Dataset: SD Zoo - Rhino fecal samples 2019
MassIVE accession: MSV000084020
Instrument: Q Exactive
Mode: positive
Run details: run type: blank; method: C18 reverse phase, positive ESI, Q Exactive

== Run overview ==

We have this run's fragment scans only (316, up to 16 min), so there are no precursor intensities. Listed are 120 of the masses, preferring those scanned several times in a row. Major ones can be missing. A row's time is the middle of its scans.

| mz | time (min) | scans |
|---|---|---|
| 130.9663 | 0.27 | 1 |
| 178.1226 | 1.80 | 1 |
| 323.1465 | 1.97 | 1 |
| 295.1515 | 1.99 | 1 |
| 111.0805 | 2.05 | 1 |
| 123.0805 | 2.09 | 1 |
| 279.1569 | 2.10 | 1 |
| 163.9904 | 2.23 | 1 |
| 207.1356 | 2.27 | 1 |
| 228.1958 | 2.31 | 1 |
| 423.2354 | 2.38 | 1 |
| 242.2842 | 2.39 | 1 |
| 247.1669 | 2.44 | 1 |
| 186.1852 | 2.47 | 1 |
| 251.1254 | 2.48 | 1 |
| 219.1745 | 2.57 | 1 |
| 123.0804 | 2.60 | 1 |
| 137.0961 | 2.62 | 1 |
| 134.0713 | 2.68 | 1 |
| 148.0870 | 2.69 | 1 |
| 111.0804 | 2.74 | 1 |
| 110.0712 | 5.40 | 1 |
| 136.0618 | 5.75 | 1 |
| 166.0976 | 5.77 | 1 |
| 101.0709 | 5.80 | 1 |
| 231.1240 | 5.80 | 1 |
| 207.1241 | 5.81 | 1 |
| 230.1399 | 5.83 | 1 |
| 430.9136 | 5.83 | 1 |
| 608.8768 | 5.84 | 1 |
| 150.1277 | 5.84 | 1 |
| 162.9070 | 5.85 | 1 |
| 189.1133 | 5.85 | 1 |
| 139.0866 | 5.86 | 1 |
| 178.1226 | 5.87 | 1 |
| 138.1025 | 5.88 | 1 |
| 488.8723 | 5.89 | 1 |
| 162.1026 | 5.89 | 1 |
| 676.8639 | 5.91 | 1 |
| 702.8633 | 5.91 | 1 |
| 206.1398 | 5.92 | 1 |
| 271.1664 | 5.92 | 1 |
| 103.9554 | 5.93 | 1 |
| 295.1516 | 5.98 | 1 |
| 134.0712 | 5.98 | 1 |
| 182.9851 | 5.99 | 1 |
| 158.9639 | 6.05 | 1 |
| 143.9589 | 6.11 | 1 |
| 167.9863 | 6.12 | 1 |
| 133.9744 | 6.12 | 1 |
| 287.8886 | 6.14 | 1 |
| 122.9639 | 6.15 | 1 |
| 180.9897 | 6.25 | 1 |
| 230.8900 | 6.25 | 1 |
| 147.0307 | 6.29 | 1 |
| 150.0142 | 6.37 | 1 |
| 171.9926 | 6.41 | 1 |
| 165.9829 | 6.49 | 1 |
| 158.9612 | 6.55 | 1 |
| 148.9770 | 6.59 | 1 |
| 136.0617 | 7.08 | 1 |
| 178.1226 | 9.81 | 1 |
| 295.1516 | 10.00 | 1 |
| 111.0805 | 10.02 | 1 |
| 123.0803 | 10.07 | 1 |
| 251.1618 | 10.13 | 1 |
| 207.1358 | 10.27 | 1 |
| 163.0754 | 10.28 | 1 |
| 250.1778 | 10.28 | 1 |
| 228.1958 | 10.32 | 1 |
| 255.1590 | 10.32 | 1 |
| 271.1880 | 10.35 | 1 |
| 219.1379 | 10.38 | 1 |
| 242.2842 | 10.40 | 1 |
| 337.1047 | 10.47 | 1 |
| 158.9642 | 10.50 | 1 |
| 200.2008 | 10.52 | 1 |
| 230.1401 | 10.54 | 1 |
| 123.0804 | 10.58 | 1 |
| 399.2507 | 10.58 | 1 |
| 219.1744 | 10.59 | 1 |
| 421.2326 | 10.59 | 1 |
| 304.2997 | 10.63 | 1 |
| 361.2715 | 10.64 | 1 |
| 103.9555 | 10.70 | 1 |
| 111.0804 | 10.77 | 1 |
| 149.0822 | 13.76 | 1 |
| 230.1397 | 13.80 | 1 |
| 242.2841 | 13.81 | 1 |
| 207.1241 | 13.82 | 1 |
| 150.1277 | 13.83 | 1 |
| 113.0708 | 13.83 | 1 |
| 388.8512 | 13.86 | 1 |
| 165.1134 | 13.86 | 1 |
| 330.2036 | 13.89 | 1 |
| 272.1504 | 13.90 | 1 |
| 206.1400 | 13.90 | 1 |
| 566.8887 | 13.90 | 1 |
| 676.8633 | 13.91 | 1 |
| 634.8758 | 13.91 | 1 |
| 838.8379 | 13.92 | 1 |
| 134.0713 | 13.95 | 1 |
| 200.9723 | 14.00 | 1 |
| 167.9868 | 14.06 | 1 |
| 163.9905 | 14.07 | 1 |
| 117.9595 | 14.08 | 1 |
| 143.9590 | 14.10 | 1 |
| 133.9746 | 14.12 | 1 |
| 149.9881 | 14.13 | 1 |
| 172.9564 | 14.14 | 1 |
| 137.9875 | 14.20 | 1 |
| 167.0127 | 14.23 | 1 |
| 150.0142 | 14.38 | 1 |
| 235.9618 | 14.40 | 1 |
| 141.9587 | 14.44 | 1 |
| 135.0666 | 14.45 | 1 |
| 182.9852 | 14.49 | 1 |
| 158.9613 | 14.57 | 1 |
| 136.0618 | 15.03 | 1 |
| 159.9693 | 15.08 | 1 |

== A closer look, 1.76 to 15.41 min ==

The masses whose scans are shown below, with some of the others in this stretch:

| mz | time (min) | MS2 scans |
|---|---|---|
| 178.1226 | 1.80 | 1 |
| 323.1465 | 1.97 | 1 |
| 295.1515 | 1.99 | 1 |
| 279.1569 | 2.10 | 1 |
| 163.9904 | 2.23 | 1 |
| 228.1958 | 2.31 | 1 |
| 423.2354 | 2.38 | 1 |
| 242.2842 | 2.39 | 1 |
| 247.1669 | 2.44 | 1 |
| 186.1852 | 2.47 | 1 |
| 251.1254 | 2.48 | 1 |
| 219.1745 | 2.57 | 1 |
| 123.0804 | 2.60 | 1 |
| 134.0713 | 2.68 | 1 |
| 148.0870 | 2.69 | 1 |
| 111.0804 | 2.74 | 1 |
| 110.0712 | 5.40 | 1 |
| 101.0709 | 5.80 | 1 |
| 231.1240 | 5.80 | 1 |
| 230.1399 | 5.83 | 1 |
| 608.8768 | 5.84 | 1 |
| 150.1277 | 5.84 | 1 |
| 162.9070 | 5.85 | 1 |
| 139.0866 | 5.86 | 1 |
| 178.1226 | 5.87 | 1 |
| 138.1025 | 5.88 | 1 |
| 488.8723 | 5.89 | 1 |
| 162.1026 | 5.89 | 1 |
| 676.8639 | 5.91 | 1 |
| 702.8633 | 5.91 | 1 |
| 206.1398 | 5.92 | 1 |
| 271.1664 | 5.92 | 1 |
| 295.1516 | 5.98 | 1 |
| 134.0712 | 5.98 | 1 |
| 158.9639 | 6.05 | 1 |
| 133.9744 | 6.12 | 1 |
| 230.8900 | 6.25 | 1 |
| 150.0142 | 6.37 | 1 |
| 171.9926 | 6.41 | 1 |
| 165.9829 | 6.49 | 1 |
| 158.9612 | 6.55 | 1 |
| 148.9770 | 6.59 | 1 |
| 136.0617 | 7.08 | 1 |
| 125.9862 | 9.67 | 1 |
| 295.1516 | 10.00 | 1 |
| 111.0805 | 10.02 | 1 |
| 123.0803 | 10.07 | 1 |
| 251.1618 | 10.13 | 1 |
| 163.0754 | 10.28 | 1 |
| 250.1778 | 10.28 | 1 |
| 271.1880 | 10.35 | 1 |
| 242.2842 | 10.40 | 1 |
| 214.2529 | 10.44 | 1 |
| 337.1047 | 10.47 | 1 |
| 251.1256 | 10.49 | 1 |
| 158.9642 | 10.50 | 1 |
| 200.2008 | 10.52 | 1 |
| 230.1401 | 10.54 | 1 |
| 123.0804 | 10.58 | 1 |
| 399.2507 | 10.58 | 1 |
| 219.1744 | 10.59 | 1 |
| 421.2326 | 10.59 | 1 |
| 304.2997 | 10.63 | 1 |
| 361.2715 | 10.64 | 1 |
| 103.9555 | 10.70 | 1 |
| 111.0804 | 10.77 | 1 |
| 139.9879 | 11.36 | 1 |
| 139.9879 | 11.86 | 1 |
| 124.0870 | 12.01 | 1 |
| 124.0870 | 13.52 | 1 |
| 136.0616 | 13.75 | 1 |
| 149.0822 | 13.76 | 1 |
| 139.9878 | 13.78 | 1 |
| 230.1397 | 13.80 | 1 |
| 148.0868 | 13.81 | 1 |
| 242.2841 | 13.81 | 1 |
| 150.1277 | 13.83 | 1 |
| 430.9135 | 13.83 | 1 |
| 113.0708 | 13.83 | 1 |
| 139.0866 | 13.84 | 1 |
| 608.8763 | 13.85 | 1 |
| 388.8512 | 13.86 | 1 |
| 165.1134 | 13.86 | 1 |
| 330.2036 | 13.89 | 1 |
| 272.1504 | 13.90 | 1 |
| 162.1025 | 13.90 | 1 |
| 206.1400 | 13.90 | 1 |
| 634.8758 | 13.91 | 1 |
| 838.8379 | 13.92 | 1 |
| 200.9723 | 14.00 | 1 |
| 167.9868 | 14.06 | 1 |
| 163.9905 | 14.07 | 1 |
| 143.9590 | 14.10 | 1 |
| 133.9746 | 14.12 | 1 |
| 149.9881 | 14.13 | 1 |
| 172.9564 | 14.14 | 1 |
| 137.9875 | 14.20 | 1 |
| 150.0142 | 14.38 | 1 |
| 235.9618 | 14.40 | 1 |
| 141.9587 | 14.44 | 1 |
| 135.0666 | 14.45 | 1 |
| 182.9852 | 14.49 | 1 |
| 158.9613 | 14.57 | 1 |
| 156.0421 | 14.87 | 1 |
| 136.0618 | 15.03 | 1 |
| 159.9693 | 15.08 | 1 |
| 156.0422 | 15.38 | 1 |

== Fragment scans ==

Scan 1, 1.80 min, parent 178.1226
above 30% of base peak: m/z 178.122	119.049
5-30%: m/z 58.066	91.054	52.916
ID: Ion formula C11H16NO+; adduct and structure open. Confidence 1.00.
Assigned peaks: m/z 178.122 precursor; m/z 119.049 C8H7O+; m/z 91.054 C7H7+; m/z 58.066 C3H8N+
Chance of each structure for C11H16NO [M]+: (3-formylphenyl)methyl-trimethylazanium, C[N+](C)(C)Cc1cccc(C=O)c1, p=20%; (2-formylphenyl)methyl-trimethylazanium, C[N+](C)(C)Cc1ccccc1C=O, p=20%; trimethyl(phenacyl)azanium, C[N+](C)(C)CC(=O)c1ccccc1, p=16%; (4-formylphenyl)methyl-trimethylazanium, C[N+](C)(C)Cc1ccc(C=O)cc1, p=4%; other, p=40%

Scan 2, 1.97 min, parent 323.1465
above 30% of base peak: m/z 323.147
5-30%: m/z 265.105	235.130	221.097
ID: Ion formula C15H24NaO6+; adduct and structure open. Confidence 0.93.
Assigned peaks: m/z 323.147 precursor; m/z 265.105 C12H18NaO5+; m/z 235.130 C12H20NaO3+

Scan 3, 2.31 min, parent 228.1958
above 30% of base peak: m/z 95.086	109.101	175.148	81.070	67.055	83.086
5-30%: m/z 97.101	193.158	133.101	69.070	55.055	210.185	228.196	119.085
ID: Ion formula C13H26NO2+; adduct and structure open. Confidence 1.00.
Assigned peaks: m/z 228.196 precursor; m/z 210.185 C13H24NO+; m/z 193.158 C13H21O+; m/z 175.148 C13H19+; m/z 133.101 C10H13+; m/z 119.085 C9H11+; m/z 109.101 C8H13+; m/z 97.101 C7H13+; m/z 95.086 C7H11+; m/z 83.086 C6H11+; m/z 81.070 C6H9+; m/z 69.070 C5H9+; m/z 67.055 C5H7+; m/z 55.055 C4H7+

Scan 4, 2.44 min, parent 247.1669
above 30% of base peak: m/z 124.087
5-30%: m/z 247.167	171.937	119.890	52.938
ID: Best ion formula, uncertain: C12H19N6+. Another ion of the same compound would help confirm this. Confidence 0.84.
Assigned peaks: m/z 247.167 precursor; m/z 124.087 C6H10N3+

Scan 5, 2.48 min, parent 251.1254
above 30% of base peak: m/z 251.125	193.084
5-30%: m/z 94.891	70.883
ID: Ion formula C12H20NaO4+; adduct and structure open. Confidence 0.97.
Assigned peaks: m/z 251.125 precursor; m/z 193.084 C9H14NaO3+

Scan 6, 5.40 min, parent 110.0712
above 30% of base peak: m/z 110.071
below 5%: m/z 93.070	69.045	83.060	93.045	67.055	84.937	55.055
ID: Ion formula C5H8N3+; adduct and structure open. Confidence 1.00.
Assigned peaks: m/z 110.071 precursor; m/z 93.045 C5H5N2+; m/z 83.060 C4H7N2+; m/z 69.045 C3H5N2+; m/z 55.055 C4H7+

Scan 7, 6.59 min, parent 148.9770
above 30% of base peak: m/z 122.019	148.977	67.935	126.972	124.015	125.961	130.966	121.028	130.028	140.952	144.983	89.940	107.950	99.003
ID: Likely inorganic or metal-containing ion. Confidence 0.80.

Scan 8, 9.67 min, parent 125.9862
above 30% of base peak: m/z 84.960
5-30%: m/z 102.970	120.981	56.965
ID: Likely calcium adduct ion: CaC3H4NO2+. Confidence 0.65.

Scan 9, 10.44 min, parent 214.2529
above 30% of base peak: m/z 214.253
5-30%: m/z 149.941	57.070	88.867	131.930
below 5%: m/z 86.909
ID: Ion formula C14H32N+; adduct and structure open.

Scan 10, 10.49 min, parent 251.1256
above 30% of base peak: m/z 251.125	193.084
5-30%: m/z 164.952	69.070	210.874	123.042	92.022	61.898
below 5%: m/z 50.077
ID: Best ion formula, uncertain: C12H20NaO4+. Confidence 0.90.
Assigned peaks: m/z 251.125 precursor; m/z 193.084 C9H14NaO3+; m/z 123.042 C5H8NaO2+; m/z 69.070 C5H9+

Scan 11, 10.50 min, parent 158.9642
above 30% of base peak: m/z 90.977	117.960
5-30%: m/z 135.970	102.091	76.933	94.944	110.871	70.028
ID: Likely salt cluster ion. Confidence 0.80.

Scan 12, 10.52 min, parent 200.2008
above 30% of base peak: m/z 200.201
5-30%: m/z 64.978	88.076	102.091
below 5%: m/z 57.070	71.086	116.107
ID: Ion formula C12H26NO+; adduct and structure open. Confidence 1.00.
Assigned peaks: m/z 200.201 precursor; m/z 116.107 C6H14NO+; m/z 102.091 C5H12NO+; m/z 88.076 C4H10NO+; m/z 71.086 C5H11+; m/z 57.070 C4H9+

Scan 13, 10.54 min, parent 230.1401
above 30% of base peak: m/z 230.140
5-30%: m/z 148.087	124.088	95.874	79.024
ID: Best ion formula, uncertain: C12H16N5+. Confidence 0.51.
Assigned peaks: m/z 230.140 precursor; m/z 148.087 C8H10N3+; m/z 124.088 C6H10N3+

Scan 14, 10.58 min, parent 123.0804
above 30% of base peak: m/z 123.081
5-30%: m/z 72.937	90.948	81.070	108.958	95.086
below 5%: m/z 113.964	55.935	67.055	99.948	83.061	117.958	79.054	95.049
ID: Likely formula C8H10O ([M+H]+, ion C8H11O+).

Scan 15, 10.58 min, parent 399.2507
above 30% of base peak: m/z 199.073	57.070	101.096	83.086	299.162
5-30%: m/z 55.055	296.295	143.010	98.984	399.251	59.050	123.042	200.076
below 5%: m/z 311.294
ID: [M+H]+ of C18H39O7P; best candidate, uncertain: Tri(butoxyethyl)phosphate, CCCCOCCOP(=O)(OCCOCCCC)OCCOCCCC. Confidence 0.62. Class: Organic phosphoric acids and derivatives.
Assigned peaks: m/z 399.251 precursor; m/z 299.162 C12H28O6P+; m/z 199.073 C6H16O5P+; m/z 143.010 C2H8O5P+; m/z 101.096 C6H13O+; m/z 98.984 H4O4P+; m/z 83.086 C6H11+; m/z 59.050 C3H7O+; m/z 57.070 C4H9+; m/z 55.055 C4H7+
Chance of each structure for C18H39O7P [M+H]+: Tri(butoxyethyl)phosphate, CCCCOCCOP(=O)(OCCOCCCC)OCCOCCCC, p=62%; other, p=38%

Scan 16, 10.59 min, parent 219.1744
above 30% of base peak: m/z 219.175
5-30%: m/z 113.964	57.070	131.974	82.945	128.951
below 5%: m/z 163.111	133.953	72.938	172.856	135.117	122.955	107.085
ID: Likely formula C15H22O ([M+H]+, ion C15H23O+).

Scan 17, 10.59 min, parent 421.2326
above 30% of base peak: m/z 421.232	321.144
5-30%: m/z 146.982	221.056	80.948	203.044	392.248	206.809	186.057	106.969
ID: Appears at about the same time as scan 15, and together they fit one molecule, C18H39O7P, as [M+H]+ there and [M+Na]+ here. [M+Na]+ of C18H39O7P, probably Tri(butoxyethyl)phosphate, CCCCOCCOP(=O)(OCCOCCCC)OCCOCCCC. Confidence 0.70.
Assigned peaks: m/z 421.232 precursor; m/z 321.144 C12H27NaO6P+; m/z 203.044 C6H13NaO4P+; m/z 146.982 C2H5NaO4P+
Chance of each structure for C18H39O7P [M+Na]+: Tri(butoxyethyl)phosphate, CCCCOCCOP(=O)(OCCOCCCC)OCCOCCCC, p=70%; tris[2-(2-methylpropoxy)ethyl] phosphate, CC(C)COCCOP(=O)(OCCOCC(C)C)OCCOCC(C)C, p=10%; tris[2-[(2-methylpropan-2-yl)oxy]ethyl] phosphate, CC(C)(C)OCCOP(=O)(OCCOC(C)(C)C)OCCOC(C)(C)C, p=3%; other, p=17%

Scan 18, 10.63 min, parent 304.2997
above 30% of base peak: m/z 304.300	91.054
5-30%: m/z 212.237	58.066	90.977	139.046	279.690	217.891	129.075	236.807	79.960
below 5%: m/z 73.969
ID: Tentatively Benzododecinium, CCCCCCCCCCCC[N+](C)(C)Cc1ccccc1 or a related isomer (C21H38N, [M]+). This spectrum alone may not be enough to confirm it. Confidence 0.60.
Assigned peaks: m/z 304.300 precursor; m/z 212.237 C14H30N+; m/z 91.054 C7H7+; m/z 58.066 C3H8N+

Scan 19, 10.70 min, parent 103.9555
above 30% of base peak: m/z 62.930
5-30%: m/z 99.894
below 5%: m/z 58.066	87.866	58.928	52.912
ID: Likely inorganic or metal-containing ion. Confidence 0.65.

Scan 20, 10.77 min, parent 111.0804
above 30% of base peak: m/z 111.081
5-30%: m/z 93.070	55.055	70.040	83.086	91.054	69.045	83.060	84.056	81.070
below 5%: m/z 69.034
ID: Ion formula C7H11O+; adduct and structure open. Confidence 1.00.
Assigned peaks: m/z 111.081 precursor; m/z 93.070 C7H9+; m/z 83.086 C6H11+; m/z 81.070 C6H9+; m/z 69.034 C4H5O+; m/z 55.055 C4H7+
Chance of each structure: Cyclohexanecarboxylic acid, O=C(O)C1CCCCC1 as [M+H-H2O]+, p=25%; 1-Cyclohexene-1-carboxaldehyde, O=CC1=CCCCC1 as [M+H]+, p=6%; 2-methylcyclopent-2-ene-1-carbaldehyde, CC1=CCCC1C=O as [M+H]+, p=5%; other, p=64%

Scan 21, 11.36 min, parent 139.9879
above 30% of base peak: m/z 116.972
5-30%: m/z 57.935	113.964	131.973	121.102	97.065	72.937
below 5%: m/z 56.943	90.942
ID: Likely inorganic or metal-containing ion. Confidence 0.80.

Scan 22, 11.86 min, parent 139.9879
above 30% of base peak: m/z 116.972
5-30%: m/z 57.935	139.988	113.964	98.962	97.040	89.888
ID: Likely inorganic or metal-containing ion. Confidence 0.80.

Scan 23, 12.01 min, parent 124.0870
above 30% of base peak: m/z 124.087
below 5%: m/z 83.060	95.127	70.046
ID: Ion formula C6H10N3+; adduct and structure open.

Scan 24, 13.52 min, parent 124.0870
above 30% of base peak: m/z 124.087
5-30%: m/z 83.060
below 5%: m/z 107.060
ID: Ion formula C6H10N3+; adduct and structure open. This scan alone may not settle the call. Confidence 0.98.
Assigned peaks: m/z 124.087 precursor; m/z 107.060 C6H7N2+; m/z 83.060 C4H7N2+

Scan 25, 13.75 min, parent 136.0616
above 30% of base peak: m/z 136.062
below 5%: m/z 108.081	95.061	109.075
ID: Best ion formula, uncertain: C5H6N5+.

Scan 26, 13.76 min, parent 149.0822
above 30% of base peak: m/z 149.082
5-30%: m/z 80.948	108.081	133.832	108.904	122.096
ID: Best ion formula, uncertain: C7H9N4+.

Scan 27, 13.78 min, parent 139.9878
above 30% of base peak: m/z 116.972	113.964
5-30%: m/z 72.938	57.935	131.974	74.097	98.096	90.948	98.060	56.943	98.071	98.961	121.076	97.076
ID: Likely inorganic or metal-containing ion. Confidence 0.80.

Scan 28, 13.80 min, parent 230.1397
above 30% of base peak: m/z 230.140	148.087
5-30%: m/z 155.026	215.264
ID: Likely formula C12H15N5 ([M+H]+, ion C12H16N5+). Confidence 0.85.
Assigned peaks: m/z 230.140 precursor; m/z 148.087 C8H10N3+

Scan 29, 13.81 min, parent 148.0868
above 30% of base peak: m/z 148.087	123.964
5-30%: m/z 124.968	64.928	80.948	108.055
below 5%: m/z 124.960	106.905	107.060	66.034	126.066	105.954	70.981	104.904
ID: Best ion formula, uncertain: C8H10N3+.

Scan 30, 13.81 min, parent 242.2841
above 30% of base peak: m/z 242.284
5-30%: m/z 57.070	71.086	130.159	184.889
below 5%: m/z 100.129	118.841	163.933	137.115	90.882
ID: Ion formula C16H36N+; adduct and structure open. Confidence 0.98. Class: Organonitrogen compounds. This scan alone may not settle the call.
Assigned peaks: m/z 242.284 precursor; m/z 130.159 C8H20N+; m/z 71.086 C5H11+; m/z 57.070 C4H9+

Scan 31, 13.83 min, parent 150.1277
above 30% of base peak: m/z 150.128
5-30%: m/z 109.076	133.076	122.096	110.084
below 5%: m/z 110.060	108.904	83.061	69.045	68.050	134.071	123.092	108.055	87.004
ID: Ion formula C10H16N+; adduct and structure open.

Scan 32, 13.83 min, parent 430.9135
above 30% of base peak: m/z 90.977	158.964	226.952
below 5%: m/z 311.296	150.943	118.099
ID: Likely salt cluster ion. Confidence 0.84.

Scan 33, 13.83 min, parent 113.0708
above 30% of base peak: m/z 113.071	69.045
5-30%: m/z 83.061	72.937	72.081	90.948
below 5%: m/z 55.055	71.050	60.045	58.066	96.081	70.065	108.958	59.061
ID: Likely formula C5H8N2O ([M+H]+, ion C5H9N2O+). Confidence 0.88.
Assigned peaks: m/z 113.071 precursor; m/z 83.061 C4H7N2+; m/z 70.065 C4H8N+; m/z 69.045 C3H5N2+; m/z 60.045 C2H6NO+; m/z 59.061 C2H7N2+; m/z 58.066 C3H8N+; m/z 55.055 C4H7+

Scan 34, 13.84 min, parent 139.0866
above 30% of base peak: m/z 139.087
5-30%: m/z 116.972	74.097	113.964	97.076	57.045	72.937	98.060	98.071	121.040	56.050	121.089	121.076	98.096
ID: Best ion formula, uncertain: C7H11N2O+.

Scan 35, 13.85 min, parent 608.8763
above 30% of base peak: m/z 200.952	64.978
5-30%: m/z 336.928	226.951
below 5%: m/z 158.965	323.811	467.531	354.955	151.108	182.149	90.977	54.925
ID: Likely inorganic or metal-containing ion. Confidence 0.80.

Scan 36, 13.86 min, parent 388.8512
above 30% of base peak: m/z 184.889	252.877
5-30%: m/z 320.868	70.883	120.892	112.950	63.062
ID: Likely inorganic or metal-containing ion. Confidence 0.80.

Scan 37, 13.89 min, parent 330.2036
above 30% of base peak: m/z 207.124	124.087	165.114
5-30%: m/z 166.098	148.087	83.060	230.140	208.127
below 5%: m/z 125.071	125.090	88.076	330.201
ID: Best ion formula, uncertain: C16H24N7O+. Another ion of the same compound would help confirm this. Confidence 0.77.
Assigned peaks: m/z 330.201 precursor; m/z 230.140 C12H16N5+; m/z 207.124 C10H15N4O+; m/z 166.098 C8H12N3O+; m/z 165.114 C8H13N4+; m/z 148.087 C8H10N3+; m/z 125.071 C6H9N2O+; m/z 124.087 C6H10N3+; m/z 83.060 C4H7N2+

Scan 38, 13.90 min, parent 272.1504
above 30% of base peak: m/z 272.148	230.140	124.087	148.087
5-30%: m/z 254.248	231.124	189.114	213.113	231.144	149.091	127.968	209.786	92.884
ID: Losses from the precursor: C2H2O to 230.140.

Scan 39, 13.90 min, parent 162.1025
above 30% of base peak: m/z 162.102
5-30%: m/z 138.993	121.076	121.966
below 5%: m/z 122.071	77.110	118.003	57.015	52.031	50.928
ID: Best ion formula, uncertain: C9H12N3+. This scan alone may not settle the call.

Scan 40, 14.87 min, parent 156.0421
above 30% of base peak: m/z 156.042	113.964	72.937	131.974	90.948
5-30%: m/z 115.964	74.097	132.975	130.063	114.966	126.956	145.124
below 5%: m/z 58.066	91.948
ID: Unassigned.

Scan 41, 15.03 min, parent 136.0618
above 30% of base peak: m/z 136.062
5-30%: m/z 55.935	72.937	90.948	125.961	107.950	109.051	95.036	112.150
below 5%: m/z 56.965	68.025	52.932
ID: Likely inorganic or metal-containing ion. Confidence 0.80.

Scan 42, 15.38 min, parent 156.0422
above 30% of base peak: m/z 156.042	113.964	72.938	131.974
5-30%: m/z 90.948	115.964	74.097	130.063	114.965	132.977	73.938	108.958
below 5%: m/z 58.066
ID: Unknown.

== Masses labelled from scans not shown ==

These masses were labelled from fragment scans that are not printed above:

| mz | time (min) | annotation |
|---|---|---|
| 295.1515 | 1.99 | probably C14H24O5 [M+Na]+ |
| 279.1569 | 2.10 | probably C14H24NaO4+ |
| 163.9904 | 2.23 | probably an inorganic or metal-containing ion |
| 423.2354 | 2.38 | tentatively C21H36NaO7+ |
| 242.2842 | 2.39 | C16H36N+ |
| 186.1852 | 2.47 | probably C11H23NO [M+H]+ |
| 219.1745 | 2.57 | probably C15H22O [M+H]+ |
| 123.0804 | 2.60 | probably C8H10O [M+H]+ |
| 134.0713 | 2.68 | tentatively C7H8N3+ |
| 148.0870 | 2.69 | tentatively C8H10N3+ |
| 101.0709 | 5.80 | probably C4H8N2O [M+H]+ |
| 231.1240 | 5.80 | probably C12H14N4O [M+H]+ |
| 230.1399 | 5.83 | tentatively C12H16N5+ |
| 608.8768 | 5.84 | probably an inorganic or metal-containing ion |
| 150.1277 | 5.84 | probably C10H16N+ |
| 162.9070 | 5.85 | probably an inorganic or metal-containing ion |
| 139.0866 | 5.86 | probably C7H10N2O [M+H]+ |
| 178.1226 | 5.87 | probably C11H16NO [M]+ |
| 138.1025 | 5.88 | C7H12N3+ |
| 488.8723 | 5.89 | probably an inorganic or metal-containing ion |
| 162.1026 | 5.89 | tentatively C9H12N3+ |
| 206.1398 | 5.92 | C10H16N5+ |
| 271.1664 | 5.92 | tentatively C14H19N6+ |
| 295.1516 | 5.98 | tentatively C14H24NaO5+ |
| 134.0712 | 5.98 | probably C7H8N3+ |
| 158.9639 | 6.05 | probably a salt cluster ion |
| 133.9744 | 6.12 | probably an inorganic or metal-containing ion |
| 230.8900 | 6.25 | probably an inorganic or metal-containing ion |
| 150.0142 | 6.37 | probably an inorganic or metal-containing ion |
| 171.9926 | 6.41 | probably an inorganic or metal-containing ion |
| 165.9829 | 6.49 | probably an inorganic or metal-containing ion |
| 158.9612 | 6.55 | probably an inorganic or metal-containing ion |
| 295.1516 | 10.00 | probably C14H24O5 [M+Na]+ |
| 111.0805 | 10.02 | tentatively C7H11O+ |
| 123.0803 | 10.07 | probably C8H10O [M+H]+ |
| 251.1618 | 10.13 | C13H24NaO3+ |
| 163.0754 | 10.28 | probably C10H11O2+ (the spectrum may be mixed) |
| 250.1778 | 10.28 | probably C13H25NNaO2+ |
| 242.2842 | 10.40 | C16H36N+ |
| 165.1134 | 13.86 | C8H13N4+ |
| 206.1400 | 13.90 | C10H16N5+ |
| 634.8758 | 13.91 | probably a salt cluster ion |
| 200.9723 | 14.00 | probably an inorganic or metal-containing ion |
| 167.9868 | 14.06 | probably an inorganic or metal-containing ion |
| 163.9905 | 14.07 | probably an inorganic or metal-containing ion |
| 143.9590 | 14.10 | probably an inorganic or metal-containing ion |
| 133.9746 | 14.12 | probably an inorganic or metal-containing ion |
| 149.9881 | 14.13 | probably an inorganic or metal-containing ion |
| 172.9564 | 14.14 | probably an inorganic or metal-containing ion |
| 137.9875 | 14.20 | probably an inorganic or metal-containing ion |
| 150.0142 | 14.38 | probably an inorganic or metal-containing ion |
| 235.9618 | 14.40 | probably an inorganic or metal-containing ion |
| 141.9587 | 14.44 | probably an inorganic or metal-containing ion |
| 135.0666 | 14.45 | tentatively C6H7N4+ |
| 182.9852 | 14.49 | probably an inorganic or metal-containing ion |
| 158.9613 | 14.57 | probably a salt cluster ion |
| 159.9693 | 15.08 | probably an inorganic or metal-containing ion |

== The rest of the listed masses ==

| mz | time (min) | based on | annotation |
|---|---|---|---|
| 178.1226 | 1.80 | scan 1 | C11H16NO+ |
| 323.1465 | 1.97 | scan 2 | C15H24NaO6+ |
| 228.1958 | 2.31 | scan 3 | C13H26NO2+ |
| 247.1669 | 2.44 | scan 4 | tentatively C12H19N6+ |
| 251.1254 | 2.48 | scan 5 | C12H20NaO4+ |
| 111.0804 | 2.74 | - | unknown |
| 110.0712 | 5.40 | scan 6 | C5H8N3+ |
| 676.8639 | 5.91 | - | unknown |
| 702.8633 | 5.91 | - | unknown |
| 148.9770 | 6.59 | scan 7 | probably an inorganic or metal-containing ion |
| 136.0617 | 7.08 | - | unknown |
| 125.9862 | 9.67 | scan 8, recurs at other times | probably a calcium adduct ion (perhaps background, or a peak's tail) |
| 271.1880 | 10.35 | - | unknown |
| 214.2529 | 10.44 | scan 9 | probably C14H32N+ |
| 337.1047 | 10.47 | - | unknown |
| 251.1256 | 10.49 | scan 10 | tentatively C12H20NaO4+ |
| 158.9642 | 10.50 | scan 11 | probably a salt cluster ion |
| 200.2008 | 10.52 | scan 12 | C12H26NO+ |
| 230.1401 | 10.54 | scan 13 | tentatively C12H16N5+ |
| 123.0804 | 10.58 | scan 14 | probably C8H10O [M+H]+ |
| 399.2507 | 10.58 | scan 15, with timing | probably [M+H]+ of the molecule that gives 421.2326 (likely Tri(butoxyethyl)phosphate), usually a lab contaminant |
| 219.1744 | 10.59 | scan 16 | probably C15H22O [M+H]+ |
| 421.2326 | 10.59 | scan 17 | likely Tri(butoxyethyl)phosphate, C18H39O7P [M+Na]+, usually a lab contaminant |
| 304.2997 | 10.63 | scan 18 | tentatively Benzododecinium or an isomer, C21H38N [M]+, usually a lab contaminant |
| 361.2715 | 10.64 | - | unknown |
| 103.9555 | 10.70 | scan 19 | probably an inorganic or metal-containing ion |
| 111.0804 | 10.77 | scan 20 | C7H11O+ |
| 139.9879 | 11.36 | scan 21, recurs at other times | probably an inorganic or metal-containing ion (perhaps background, or a peak's tail) |
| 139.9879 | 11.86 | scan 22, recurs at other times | probably an inorganic or metal-containing ion (perhaps background, or a peak's tail) |
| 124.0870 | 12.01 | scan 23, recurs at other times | probably C6H10N3+ (perhaps background, or a peak's tail) |
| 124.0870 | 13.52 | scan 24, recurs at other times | probably C6H10N3+ (perhaps background, or a peak's tail) |
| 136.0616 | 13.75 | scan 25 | tentatively C5H6N5+ |
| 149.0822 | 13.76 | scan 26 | tentatively C7H9N4+ |
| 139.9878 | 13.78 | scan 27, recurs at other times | probably an inorganic or metal-containing ion (perhaps background, or a peak's tail) |
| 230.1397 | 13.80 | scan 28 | probably C12H15N5 [M+H]+ |
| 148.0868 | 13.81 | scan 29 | tentatively C8H10N3+ |
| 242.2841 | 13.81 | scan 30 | probably C16H36N+ |
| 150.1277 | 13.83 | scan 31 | probably C10H16N+ |
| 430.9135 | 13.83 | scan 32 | probably a salt cluster ion |
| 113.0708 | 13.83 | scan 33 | probably C5H8N2O [M+H]+ |
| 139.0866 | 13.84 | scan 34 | tentatively C7H11N2O+ |
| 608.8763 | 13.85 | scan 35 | probably an inorganic or metal-containing ion |
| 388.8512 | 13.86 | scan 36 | probably an inorganic or metal-containing ion |
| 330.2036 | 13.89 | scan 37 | tentatively C16H24N7O+ |
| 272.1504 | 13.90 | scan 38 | unknown |
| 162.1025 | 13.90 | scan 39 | tentatively C9H12N3+ |
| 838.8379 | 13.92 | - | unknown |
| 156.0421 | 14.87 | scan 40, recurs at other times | unknown (perhaps background, or a peak's tail) |
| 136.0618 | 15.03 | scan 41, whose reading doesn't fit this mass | unknown |
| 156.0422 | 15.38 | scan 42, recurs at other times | unknown (perhaps background, or a peak's tail) |

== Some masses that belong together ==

- At 10.59 min, 2 masses probably come from one molecule, likely Tri(butoxyethyl)phosphate (C18H39O7P), usually a lab contaminant: 421.2326 [M+Na]+ and 399.2507 [M+H]+.